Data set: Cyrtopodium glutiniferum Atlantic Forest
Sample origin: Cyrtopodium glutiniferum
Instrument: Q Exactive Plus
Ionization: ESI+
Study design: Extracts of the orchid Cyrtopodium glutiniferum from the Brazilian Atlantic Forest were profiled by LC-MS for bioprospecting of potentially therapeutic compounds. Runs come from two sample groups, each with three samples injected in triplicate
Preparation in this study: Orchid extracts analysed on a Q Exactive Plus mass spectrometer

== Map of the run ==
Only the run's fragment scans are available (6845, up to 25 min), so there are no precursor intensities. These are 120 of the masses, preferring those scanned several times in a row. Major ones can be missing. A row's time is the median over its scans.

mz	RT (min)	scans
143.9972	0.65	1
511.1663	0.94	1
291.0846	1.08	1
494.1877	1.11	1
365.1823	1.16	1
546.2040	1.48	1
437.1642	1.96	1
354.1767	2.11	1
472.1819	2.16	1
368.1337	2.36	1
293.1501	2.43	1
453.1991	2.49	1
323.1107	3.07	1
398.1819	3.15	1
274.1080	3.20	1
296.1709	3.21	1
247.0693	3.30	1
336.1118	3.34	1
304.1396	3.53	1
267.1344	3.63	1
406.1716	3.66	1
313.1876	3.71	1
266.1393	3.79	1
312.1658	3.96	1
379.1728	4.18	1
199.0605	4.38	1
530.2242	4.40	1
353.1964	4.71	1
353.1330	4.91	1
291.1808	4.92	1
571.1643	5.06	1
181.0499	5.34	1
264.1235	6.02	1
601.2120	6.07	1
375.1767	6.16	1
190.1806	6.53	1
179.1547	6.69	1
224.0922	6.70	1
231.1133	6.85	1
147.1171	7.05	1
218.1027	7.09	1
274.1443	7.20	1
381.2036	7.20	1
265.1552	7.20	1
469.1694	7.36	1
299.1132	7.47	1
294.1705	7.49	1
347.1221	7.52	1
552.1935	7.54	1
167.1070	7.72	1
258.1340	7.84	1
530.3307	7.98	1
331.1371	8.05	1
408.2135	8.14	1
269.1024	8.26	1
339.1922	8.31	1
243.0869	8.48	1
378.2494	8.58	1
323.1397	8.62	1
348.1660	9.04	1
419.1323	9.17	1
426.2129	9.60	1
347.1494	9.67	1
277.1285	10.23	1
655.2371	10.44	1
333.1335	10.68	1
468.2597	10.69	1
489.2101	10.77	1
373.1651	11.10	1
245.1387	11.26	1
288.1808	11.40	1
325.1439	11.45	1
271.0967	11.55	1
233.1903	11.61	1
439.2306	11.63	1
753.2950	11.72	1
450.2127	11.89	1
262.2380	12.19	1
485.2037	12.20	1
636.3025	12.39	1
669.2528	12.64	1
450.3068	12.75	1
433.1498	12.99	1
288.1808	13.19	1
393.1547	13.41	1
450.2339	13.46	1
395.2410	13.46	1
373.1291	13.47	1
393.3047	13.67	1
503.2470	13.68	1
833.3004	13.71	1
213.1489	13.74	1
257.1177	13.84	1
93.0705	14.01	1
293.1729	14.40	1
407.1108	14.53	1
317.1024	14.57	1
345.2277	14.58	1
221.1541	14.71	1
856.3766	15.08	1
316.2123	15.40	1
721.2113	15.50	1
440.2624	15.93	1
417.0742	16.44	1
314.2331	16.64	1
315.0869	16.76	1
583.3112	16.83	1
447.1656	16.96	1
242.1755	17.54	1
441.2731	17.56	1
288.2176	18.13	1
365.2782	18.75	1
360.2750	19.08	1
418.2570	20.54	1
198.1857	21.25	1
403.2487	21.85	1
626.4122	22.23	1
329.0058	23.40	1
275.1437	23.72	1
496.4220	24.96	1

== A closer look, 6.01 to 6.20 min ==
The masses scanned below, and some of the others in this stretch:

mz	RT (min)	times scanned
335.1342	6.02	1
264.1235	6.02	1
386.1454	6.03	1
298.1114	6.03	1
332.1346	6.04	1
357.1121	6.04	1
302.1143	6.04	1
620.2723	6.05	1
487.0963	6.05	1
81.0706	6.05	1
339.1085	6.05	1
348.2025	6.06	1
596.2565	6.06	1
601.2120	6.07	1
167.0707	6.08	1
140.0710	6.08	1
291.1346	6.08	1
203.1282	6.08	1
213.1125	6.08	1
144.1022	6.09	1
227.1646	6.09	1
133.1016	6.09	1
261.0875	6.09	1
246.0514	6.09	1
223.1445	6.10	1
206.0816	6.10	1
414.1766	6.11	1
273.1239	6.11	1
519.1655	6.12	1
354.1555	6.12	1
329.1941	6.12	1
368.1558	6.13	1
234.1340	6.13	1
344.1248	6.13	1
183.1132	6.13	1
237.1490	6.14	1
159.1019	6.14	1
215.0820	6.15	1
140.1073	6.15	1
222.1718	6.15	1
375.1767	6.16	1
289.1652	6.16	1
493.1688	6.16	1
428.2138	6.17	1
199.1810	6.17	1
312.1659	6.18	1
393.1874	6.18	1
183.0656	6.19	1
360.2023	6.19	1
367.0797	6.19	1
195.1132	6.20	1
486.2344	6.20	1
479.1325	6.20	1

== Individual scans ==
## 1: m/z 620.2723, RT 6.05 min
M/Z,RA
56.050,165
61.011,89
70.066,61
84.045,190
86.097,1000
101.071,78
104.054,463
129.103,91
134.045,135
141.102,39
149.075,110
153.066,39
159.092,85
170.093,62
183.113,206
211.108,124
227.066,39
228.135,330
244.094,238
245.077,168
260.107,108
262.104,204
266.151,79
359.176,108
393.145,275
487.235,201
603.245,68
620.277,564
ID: Small ions: 170.093 C7H12N3O2+, 129.103 C6H13N2O+, 101.071 C4H9N2O+, 86.097 C5H12N+, 84.045 C4H6NO+, 70.066 C4H8N+.

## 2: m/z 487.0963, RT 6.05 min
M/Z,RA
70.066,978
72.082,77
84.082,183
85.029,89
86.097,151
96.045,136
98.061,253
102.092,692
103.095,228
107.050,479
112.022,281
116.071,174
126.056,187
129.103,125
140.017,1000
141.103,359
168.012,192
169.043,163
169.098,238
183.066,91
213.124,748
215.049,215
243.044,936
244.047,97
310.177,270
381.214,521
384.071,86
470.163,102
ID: Tentative formulas, best first: C26H19N2O6S+ 0.27. Small ions: 169.098 C8H13N2O2+, 141.103 C7H13N2O+, 129.103 C6H13N2O+, 126.056 C6H8NO2+, 116.071 C5H10NO2+, 107.050 C7H7O+, 102.092 C5H12NO+, 98.061 C5H8NO+, 96.045 C5H6NO+, 86.097 C5H12N+, 85.029 C4H5O2+, 84.082 C5H10N+, 72.082 C4H10N+, 70.066 C4H8N+.

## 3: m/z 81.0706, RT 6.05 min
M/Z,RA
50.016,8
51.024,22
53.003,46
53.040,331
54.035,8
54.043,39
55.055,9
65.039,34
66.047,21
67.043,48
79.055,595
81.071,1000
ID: Neutral losses: C2H4 to 53.040. Small ions: 79.055 C6H7+, 65.039 C5H5+.

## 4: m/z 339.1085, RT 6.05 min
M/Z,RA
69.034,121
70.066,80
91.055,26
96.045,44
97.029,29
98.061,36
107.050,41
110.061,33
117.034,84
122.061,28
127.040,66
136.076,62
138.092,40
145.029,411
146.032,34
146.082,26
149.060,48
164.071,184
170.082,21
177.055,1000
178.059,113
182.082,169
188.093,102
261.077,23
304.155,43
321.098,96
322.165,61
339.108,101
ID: Likely Feruloyl Hexoside, COc1cc(C=CC(=O)OC2OC(CO)C(O)C(O)C2O)ccc1O or a close isomer (C16H20O9, [M+H-H2O]+). Estimated probability 0.71. Likely class: Cinnamic acids and derivatives.
Peak assignments:
  69.034: C4H5O+
  107.050: C7H7O+
  117.034: C8H5O+
  127.040: C6H7O3+
  145.029: C9H5O2+
  149.060: C9H9O2+
  177.055: C10H9O3+
  321.098: C16H17O7+ (loss of H2O)
  339.108: C16H19O8+ precursor

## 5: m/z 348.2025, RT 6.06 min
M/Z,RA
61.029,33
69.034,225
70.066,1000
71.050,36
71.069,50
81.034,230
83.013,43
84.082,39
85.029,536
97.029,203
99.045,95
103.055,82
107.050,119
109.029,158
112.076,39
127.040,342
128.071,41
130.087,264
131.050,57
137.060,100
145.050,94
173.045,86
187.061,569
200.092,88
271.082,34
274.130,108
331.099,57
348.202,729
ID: Tentative composition C16H30NO7+. Estimated probability 0.77.
Peak assignments:
  69.034: C4H5O+
  70.066: C4H8N+
  81.034: C5H5O+
  83.013: C4H3O2+
  85.029: C4H5O2+
  97.029: C5H5O2+
  99.045: C5H7O2+
  103.055: C8H7+
  107.050: C7H7O+
  109.029: C6H5O2+
  127.040: C6H7O3+
  128.071: C6H10NO2+
  130.087: C6H12NO2+
  131.050: C9H7O+
  137.060: C8H9O2+
  145.050: C6H9O4+
  173.045: C7H9O5+
  187.061: C8H11O5+
  200.092: C9H14NO4+
  274.130: C12H20NO6+ (loss of C4H10O)
  348.202: C16H30NO7+ precursor

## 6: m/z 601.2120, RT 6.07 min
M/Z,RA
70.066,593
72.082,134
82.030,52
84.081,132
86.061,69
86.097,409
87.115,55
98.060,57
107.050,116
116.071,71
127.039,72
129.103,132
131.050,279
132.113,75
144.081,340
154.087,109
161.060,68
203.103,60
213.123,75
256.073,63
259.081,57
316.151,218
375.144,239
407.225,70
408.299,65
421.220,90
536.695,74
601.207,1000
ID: Small ions: 154.087 C8H12NO2+, 144.081 C10H10N+, 132.113 C5H14N3O+, 129.103 C6H13N2O+, 107.050 C7H7O+, 98.060 C5H8NO+, 86.097 C5H12N+, 86.061 C4H8NO+, 84.081 C5H10N+, 72.082 C4H10N+, 70.066 C4H8N+.

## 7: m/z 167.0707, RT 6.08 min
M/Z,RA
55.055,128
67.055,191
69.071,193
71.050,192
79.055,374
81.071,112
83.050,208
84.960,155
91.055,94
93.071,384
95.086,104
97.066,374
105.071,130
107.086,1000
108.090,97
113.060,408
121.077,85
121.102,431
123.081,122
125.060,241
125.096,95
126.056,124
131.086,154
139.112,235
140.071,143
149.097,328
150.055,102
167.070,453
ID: Ion formula C9H11O3+; adduct and structure open. This scan alone may not settle the call. Estimated probability 0.96.
Peak assignments:
  55.055: C4H7+
  67.055: C5H7+
  69.071: C5H9+ (loss of C4H2O3)
  71.050: C4H7O+ (loss of C5H4O2)
  79.055: C6H7+ (loss of C3H4O3)
  81.071: C6H9+ (loss of C3H2O3)
  83.050: C5H7O+ (loss of C4H4O2)
  91.055: C7H7+ (loss of C2H4O3)
  93.071: C7H9+ (loss of C2H2O3)
  95.086: C7H11+ (loss of C2O3)
  97.066: C6H9O+ (loss of C3H2O2)
  105.071: C8H9+ (loss of CH2O3)
  113.060: C6H9O2+ (loss of C3H2O)
  123.081: C8H11O+ (loss of CO2)
  125.060: C7H9O2+ (loss of C2H2O)
  167.070: C9H11O3+ precursor

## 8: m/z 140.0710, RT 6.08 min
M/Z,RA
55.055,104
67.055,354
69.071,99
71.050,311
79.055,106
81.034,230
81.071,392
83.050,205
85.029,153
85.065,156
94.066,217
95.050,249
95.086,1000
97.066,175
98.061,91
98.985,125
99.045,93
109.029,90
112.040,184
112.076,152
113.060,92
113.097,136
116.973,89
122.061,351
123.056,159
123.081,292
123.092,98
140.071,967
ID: Ion formula C7H10NO2+; adduct and structure open. Estimated probability 0.99.
Peak assignments:
  55.055: C4H7+ (loss of C3H3NO2)
  67.055: C5H7+ (loss of C2H3NO2)
  69.071: C5H9+ (loss of C2HNO2)
  71.050: C4H7O+ (loss of C3H3NO)
  79.055: C6H7+ (loss of CH3NO2)
  81.034: C5H5O+ (loss of C2H5NO)
  81.071: C6H9+ (loss of CHNO2)
  83.050: C5H7O+ (loss of C2H3NO)
  85.029: C4H5O2+ (loss of C3H5N)
  85.065: C5H9O+ (loss of C2HNO)
  94.066: C6H8N+ (loss of CH2O2)
  95.050: C6H7O+ (loss of CH3NO)
  97.066: C6H9O+ (loss of HNCO)
  98.061: C5H8NO+ (loss of C2H2O)
  99.045: C5H7O2+ (loss of C2H3N)
  109.029: C6H5O2+ (loss of CH5N)
  112.040: C5H6NO2+ (loss of C2H4)
  112.076: C6H10NO+ (loss of CO)
  113.060: C6H9O2+ (loss of HCN)
  122.061: C7H8NO+ (loss of H2O)
  140.071: C7H10NO2+ precursor

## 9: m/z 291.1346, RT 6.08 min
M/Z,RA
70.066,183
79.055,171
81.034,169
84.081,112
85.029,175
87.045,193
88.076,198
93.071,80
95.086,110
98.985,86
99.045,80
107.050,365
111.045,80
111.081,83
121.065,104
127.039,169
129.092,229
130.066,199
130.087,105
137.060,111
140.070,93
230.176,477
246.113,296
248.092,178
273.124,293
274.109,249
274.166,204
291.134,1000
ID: Tentative composition C15H19N2O4+. Estimated probability 0.81.
Peak assignments:
  70.066: C4H8N+
  79.055: C6H7+
  81.034: C5H5O+
  84.081: C5H10N+
  85.029: C4H5O2+
  87.045: C4H7O2+
  88.076: C4H10NO+
  93.071: C7H9+
  95.086: C7H11+
  99.045: C5H7O2+
  107.050: C7H7O+
  111.045: C6H7O2+
  111.081: C7H11O+
  121.065: C8H9O+
  127.039: C6H7O3+
  129.092: C7H13O2+
  130.066: C9H8N+
  130.087: C6H12NO2+
  137.060: C8H9O2+
  140.070: C7H10NO2+
  246.113: C14H16NO3+ (loss of CH3NO)
  248.092: C13H14NO4+ (loss of C2H5N)
  273.124: C15H17N2O3+ (loss of H2O)
  274.109: C15H16NO4+ (loss of NH3)
  291.134: C15H19N2O4+ precursor

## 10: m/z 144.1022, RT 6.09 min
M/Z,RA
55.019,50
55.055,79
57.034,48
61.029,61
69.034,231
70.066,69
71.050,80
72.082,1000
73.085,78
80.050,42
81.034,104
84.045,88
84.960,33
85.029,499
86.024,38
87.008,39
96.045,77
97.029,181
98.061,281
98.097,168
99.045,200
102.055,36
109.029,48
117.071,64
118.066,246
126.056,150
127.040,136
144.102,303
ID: Ion formula C7H14NO2+; adduct and structure open. Estimated probability 0.95.
Peak assignments:
  55.019: C3H3O+ (loss of C4H11NO)
  55.055: C4H7+ (loss of C3H7NO2)
  57.034: C3H5O+ (loss of C4H9NO)
  61.029: C2H5O2+ (loss of C5H9N)
  69.034: C4H5O+ (loss of C3H9NO)
  70.066: C4H8N+ (loss of C3H6O2)
  71.050: C4H7O+ (loss of C3H7NO)
  72.082: C4H10N+ (loss of C3H4O2)
  80.050: C5H6N+
  81.034: C5H5O+
  84.045: C4H6NO+ (loss of C3H8O)
  85.029: C4H5O2+ (loss of C3H9N)
  96.045: C5H6NO+
  98.061: C5H8NO+ (loss of C2H6O)
  98.097: C6H12N+ (loss of CH2O2)
  99.045: C5H7O2+ (loss of C2H7N)
  144.102: C7H14NO2+ precursor

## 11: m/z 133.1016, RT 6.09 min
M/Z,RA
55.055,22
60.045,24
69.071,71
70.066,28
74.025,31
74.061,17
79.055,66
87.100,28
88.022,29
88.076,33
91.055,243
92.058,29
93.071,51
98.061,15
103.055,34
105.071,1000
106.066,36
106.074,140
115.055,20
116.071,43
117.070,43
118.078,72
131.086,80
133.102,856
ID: Ion formula C10H13+; adduct and structure open. Estimated probability 1.00.
Peak assignments:
  69.071: C5H9+ (loss of C5H4)
  79.055: C6H7+ (loss of C4H6)
  91.055: C7H7+ (loss of C3H6)
  93.071: C7H9+ (loss of C3H4)
  105.071: C8H9+ (loss of C2H4)
  117.070: C9H9+ (loss of CH4)
  133.102: C10H13+ precursor

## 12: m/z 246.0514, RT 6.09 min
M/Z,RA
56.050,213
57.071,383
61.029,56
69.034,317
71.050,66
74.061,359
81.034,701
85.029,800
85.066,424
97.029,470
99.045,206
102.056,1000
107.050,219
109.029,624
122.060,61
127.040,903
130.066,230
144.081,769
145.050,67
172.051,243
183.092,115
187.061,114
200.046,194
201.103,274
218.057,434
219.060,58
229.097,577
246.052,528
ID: Formula only (level 4): C11H7N3O4, [M+H]+.
Peak assignments:
  81.034: C5H5O+
  97.029: C5H5O2+
  109.029: C6H5O2+
  130.066: C9H8N+
  172.051: C9H6N3O+ (loss of C2H2O3)
  200.046: C10H6N3O2+ (loss of CH2O2)
  218.057: C10H8N3O3+ (loss of CO)
  246.052: C11H8N3O4+ precursor

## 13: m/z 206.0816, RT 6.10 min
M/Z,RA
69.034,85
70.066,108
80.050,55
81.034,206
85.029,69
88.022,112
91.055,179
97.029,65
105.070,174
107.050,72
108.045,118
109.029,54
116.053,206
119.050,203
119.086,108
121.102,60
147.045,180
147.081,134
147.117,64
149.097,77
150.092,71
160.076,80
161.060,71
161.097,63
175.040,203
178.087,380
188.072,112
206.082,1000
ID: Ion formula C11H12NO3+; adduct and structure open. Estimated probability 0.98.
Peak assignments:
  69.034: C4H5O+
  70.066: C4H8N+
  80.050: C5H6N+
  81.034: C5H5O+
  85.029: C4H5O2+
  91.055: C7H7+
  97.029: C5H5O2+
  105.070: C8H9+
  107.050: C7H7O+ (loss of C4H5NO2)
  108.045: C6H6NO+ (loss of C5H6O2)
  109.029: C6H5O2+ (loss of C5H7NO)
  119.050: C8H7O+ (loss of C3H5NO2)
  119.086: C9H11+ (loss of C2HNO3)
  147.045: C9H7O2+ (loss of C2H5NO)
  147.081: C10H11O+ (loss of CHNO2)
  150.092: C9H12NO+ (loss of C2O2)
  160.076: C10H10NO+ (loss of CH2O2)
  161.060: C10H9O2+ (loss of CH3NO)
  175.040: C10H7O3+ (loss of CH5N)
  178.087: C10H12NO2+ (loss of CO)
  188.072: C11H10NO2+ (loss of H2O)
  206.082: C11H12NO3+ precursor

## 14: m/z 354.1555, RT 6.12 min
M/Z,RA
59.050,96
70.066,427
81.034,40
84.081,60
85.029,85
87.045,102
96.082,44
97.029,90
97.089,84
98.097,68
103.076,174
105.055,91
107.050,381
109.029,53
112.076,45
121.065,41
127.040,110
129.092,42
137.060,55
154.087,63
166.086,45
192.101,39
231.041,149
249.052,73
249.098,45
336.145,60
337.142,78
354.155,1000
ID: Tentative composition C17H24NO7+. Estimated probability 0.61.
Peak assignments:
  59.050: C3H7O+
  70.066: C4H8N+
  81.034: C5H5O+
  84.081: C5H10N+
  85.029: C4H5O2+
  87.045: C4H7O2+
  96.082: C6H10N+
  97.029: C5H5O2+
  98.097: C6H12N+
  103.076: C5H11O2+
  105.055: C4H9O3+
  107.050: C7H7O+
  109.029: C6H5O2+
  112.076: C6H10NO+
  121.065: C8H9O+
  127.040: C6H7O3+
  129.092: C7H13O2+
  137.060: C8H9O2+
  154.087: C8H12NO2+
  166.086: C9H12NO2+
  249.098: C10H17O7+
  336.145: C17H22NO6+ (loss of H2O)
  354.155: C17H24NO7+ precursor

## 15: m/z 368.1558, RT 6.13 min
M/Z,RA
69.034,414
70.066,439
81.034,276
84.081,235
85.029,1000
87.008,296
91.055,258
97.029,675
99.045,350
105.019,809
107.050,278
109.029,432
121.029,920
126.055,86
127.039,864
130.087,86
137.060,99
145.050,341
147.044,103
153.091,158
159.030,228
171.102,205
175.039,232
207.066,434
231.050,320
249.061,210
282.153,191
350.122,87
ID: Tentative composition C14H26NO10+. Estimated probability 0.87.
Peak assignments:
  69.034: C4H5O+
  81.034: C5H5O+
  85.029: C4H5O2+
  87.008: C3H3O3+
  91.055: C7H7+
  97.029: C5H5O2+
  99.045: C5H7O2+
  105.019: C3H5O4+
  107.050: C7H7O+
  109.029: C6H5O2+
  121.029: C7H5O2+
  127.039: C6H7O3+
  137.060: C8H9O2+
  145.050: C6H9O4+
  147.044: C9H7O2+
  153.091: C9H13O2+
  159.030: C6H7O5+
  171.102: C9H15O3+
  175.039: C10H7O3+
  207.066: C11H11O4+

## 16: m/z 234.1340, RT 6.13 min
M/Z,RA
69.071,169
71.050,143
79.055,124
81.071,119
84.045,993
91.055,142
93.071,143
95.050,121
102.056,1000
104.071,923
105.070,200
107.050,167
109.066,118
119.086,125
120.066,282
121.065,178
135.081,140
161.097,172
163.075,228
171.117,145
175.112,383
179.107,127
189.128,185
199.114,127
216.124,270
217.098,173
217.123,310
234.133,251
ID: Likely formula C10H19NO5 ([M+H]+, ion C10H20NO5+). Estimated probability 0.94. Likely class: Carboxylic acids and derivatives.
Peak assignments:
  69.071: C5H9+
  71.050: C4H7O+
  79.055: C6H7+
  81.071: C6H9+
  84.045: C4H6NO+
  91.055: C7H7+
  93.071: C7H9+
  95.050: C6H7O+
  102.056: C4H8NO2+
  104.071: C4H10NO2+
  105.070: C8H9+
  107.050: C7H7O+
  109.066: C7H9O+
  119.086: C9H11+
  120.066: C4H10NO3+
  121.065: C8H9O+
  135.081: C9H11O+
  163.075: C10H11O2+
  216.124: C10H18NO4+ (loss of H2O)
  234.133: C10H20NO5+ precursor

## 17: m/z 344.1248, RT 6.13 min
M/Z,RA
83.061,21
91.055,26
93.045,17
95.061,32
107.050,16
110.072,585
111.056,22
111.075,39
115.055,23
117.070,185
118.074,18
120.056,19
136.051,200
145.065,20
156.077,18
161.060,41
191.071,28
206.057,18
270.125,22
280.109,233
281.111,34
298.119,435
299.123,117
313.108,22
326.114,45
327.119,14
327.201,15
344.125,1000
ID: Likely formula C17H17N3O5 ([M+H]+, ion C17H18N3O5+). Estimated probability 0.81. Likely class: Carboxylic acids and derivatives.
Peak assignments:
  91.055: C7H7+
  95.061: C5H7N2+
  110.072: C5H8N3+
  117.070: C9H9+
  136.051: C6H6N3O+
  161.060: C10H9O2+
  191.071: C11H11O3+
  280.109: C16H14N3O2+ (loss of CH2O2 + H2O)
  298.119: C16H16N3O3+ (loss of CH2O2)
  344.125: C17H18N3O5+ precursor

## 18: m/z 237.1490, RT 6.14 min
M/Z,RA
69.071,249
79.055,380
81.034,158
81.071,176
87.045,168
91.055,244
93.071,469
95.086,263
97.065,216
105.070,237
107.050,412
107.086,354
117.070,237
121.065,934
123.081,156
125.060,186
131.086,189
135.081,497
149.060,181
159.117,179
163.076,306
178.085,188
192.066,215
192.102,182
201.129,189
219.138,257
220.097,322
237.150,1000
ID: Ion formula C14H21O3+; adduct and structure open. Estimated probability 1.00.
Peak assignments:
  69.071: C5H9+
  79.055: C6H7+
  81.034: C5H5O+
  81.071: C6H9+
  87.045: C4H7O2+
  91.055: C7H7+
  93.071: C7H9+
  95.086: C7H11+
  97.065: C6H9O+
  105.070: C8H9+
  107.050: C7H7O+
  107.086: C8H11+
  117.070: C9H9+
  121.065: C8H9O+
  123.081: C8H11O+
  125.060: C7H9O2+
  131.086: C10H11+
  135.081: C9H11O+
  149.060: C9H9O2+ (loss of C5H12O)
  159.117: C12H15+ (loss of C2H6O3)
  163.076: C10H11O2+ (loss of C4H10O)
  201.129: C14H17O+ (loss of 2 H2O)
  219.138: C14H19O2+ (loss of H2O)
  237.150: C14H21O3+ precursor

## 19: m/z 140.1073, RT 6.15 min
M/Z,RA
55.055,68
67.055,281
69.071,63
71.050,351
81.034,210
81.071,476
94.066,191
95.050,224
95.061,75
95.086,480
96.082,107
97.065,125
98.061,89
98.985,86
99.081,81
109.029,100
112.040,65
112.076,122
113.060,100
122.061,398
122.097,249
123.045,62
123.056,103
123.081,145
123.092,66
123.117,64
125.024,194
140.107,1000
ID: Ion formula C8H14NO+; adduct and structure open. Estimated probability 0.94.
Peak assignments:
  55.055: C4H7+ (loss of C4H7NO)
  67.055: C5H7+ (loss of C3H7NO)
  69.071: C5H9+ (loss of C3H5NO)
  71.050: C4H7O+ (loss of C4H7N)
  81.034: C5H5O+ (loss of C3H9N)
  81.071: C6H9+ (loss of C2H5NO)
  94.066: C6H8N+ (loss of C2H6O)
  95.050: C6H7O+ (loss of C2H7N)
  95.086: C7H11+ (loss of CH3NO)
  96.082: C6H10N+ (loss of C2H4O)
  97.065: C6H9O+ (loss of C2H5N)
  98.061: C5H8NO+ (loss of C3H6)
  99.081: C6H11O+ (loss of C2H3N)
  112.076: C6H10NO+ (loss of C2H4)
  122.097: C8H12N+ (loss of H2O)
  123.081: C8H11O+ (loss of NH3)
  140.107: C8H14NO+ precursor

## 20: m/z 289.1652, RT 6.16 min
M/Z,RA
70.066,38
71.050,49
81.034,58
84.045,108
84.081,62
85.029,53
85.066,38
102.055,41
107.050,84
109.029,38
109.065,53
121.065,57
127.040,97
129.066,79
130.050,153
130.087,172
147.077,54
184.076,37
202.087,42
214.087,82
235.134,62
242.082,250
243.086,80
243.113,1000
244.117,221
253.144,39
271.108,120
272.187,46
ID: Tentative composition C14H25O6+. Another ion of the same compound would help confirm this. Much of the strong signal is not assigned to this ion.

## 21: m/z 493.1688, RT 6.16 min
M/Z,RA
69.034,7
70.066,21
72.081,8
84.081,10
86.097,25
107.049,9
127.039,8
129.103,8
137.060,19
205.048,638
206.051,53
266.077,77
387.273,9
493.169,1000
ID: Likely formula C22H30O11 ([M+Na]+, ion C22H30NaO11+). Estimated probability 0.94.
Chance of each structure for C22H30O11 [M+Na]+:
  COc1cc(C(O)C(CO)Oc2c(OC)cc(C(O)C(O)CO)cc2OC)cc(OC)c1O (in silico) 0.18
  something else 0.82
Peak assignments:
  205.048: C9H10NaO4+
  266.077: C11H15NaO6+•
  493.169: C22H30NaO11+ precursor

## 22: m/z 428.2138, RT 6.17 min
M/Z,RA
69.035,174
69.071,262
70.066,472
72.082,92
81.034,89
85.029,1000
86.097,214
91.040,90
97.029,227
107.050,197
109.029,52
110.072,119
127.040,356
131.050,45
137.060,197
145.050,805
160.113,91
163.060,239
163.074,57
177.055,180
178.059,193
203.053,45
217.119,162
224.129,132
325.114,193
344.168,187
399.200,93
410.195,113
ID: Ion formula C17H34NO11+; adduct and structure open. Estimated probability 1.00.
Peak assignments:
  69.035: C4H5O+
  69.071: C5H9+
  81.034: C5H5O+
  85.029: C4H5O2+
  91.040: C3H7O3+
  97.029: C5H5O2+
  107.050: C7H7O+
  109.029: C6H5O2+
  127.040: C6H7O3+
  131.050: C9H7O+
  137.060: C8H9O2+
  145.050: C6H9O4+
  160.113: C11H14N+
  163.060: C6H11O5+
  177.055: C10H9O3+
  224.129: C12H18NO3+
  325.114: C12H21O10+

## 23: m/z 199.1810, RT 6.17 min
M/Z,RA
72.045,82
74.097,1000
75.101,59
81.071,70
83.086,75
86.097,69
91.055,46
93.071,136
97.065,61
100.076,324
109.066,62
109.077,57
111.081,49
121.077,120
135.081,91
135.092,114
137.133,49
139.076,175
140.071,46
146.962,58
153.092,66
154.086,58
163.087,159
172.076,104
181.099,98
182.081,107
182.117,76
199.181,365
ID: Likely formula C11H22N2O ([M+H]+, ion C11H23N2O+). Estimated probability 0.91. Likely class: Organic carbonic acids and derivatives.
Chance of each structure for C11H22N2O [M+H]+:
  3-cyclohexyl-1,1-diethylurea, CCN(CC)C(=O)NC1CCCCC1 0.16
  3-(cyclopentylmethyl)-1,1-diethylurea, CCN(CC)C(=O)NCC1CCCC1 0.05
  something else 0.79
Peak assignments:
  72.045: C3H6NO+
  74.097: C4H12N+
  81.071: C6H9+
  83.086: C6H11+
  86.097: C5H12N+
  91.055: C7H7+
  93.071: C7H9+
  97.065: C6H9O+
  100.076: C5H10NO+ (loss of C6H13N)
  109.066: C7H9O+
  109.077: C6H9N2+
  111.081: C7H11O+ (loss of C4H12N2)
  137.133: C10H17+ (loss of CH6N2O)
  199.181: C11H23N2O+ precursor

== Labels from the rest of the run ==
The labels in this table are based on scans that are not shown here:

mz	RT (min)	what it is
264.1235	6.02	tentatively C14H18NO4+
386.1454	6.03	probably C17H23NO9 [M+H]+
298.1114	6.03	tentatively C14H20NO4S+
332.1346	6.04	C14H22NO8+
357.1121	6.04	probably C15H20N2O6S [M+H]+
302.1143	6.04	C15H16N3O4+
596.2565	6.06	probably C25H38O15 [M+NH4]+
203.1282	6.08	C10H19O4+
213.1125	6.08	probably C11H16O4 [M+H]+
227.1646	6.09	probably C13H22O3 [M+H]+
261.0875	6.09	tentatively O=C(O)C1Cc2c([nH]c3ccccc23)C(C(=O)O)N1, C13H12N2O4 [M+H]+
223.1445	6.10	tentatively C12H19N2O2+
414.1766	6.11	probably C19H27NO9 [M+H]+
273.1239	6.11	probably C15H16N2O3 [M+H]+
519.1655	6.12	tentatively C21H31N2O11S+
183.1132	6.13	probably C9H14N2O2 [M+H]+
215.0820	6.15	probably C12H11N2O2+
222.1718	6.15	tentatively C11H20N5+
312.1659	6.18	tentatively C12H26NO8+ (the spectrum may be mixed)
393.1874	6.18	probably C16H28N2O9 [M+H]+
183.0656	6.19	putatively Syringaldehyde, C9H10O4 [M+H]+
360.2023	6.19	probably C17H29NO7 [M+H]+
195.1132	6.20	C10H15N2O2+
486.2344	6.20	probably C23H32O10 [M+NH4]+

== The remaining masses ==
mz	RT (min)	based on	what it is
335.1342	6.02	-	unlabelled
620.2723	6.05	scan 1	unlabelled
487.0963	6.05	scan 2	unlabelled
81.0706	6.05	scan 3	unlabelled
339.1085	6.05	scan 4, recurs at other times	likely Feruloyl Hexoside or an isomer, C16H20O9 [M+H-H2O]+ (perhaps background, or a peak's tail)
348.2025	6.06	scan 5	tentatively C16H30NO7+
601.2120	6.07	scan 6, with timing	probably [M+Na]+ of the molecule that gives 596.2565 (C25H38O15)
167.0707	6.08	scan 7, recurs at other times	probably C9H11O3+ (perhaps background, or a peak's tail)
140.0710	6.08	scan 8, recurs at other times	C7H10NO2+ (perhaps background, or a peak's tail)
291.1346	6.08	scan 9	tentatively C15H19N2O4+
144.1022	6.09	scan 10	C7H14NO2+
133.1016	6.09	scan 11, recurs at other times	C10H13+ (perhaps background, or a peak's tail)
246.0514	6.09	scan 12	probably C11H7N3O4 [M+H]+
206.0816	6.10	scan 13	C11H12NO3+
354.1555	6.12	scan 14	tentatively C17H24NO7+
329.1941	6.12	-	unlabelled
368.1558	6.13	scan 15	tentatively C14H26NO10+
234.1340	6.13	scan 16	probably C10H19NO5 [M+H]+
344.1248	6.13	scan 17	probably C17H17N3O5 [M+H]+
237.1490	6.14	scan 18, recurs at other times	C14H21O3+ (perhaps background, or a peak's tail)
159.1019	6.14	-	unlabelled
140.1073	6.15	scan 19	C8H14NO+
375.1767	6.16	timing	probably [M+H-H2O]+ of the molecule that gives 393.1874 (C16H28N2O9)
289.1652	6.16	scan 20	tentatively C14H25O6+ (the spectrum may be mixed)
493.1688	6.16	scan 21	probably C22H30O11 [M+Na]+
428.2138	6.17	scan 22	C17H34NO11+
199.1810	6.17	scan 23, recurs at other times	probably C11H22N2O [M+H]+ (perhaps background, or a peak's tail)
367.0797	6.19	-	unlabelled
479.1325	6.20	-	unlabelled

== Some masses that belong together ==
- At 6.06 min, 2 masses probably come from one molecule, C25H38O15: 596.2565 [M+NH4]+ and 601.2120 [M+Na]+.
- At 6.18 min, 2 masses probably come from one molecule, C16H28N2O9: 393.1874 [M+H]+ and 375.1767 [M+H-H2O]+.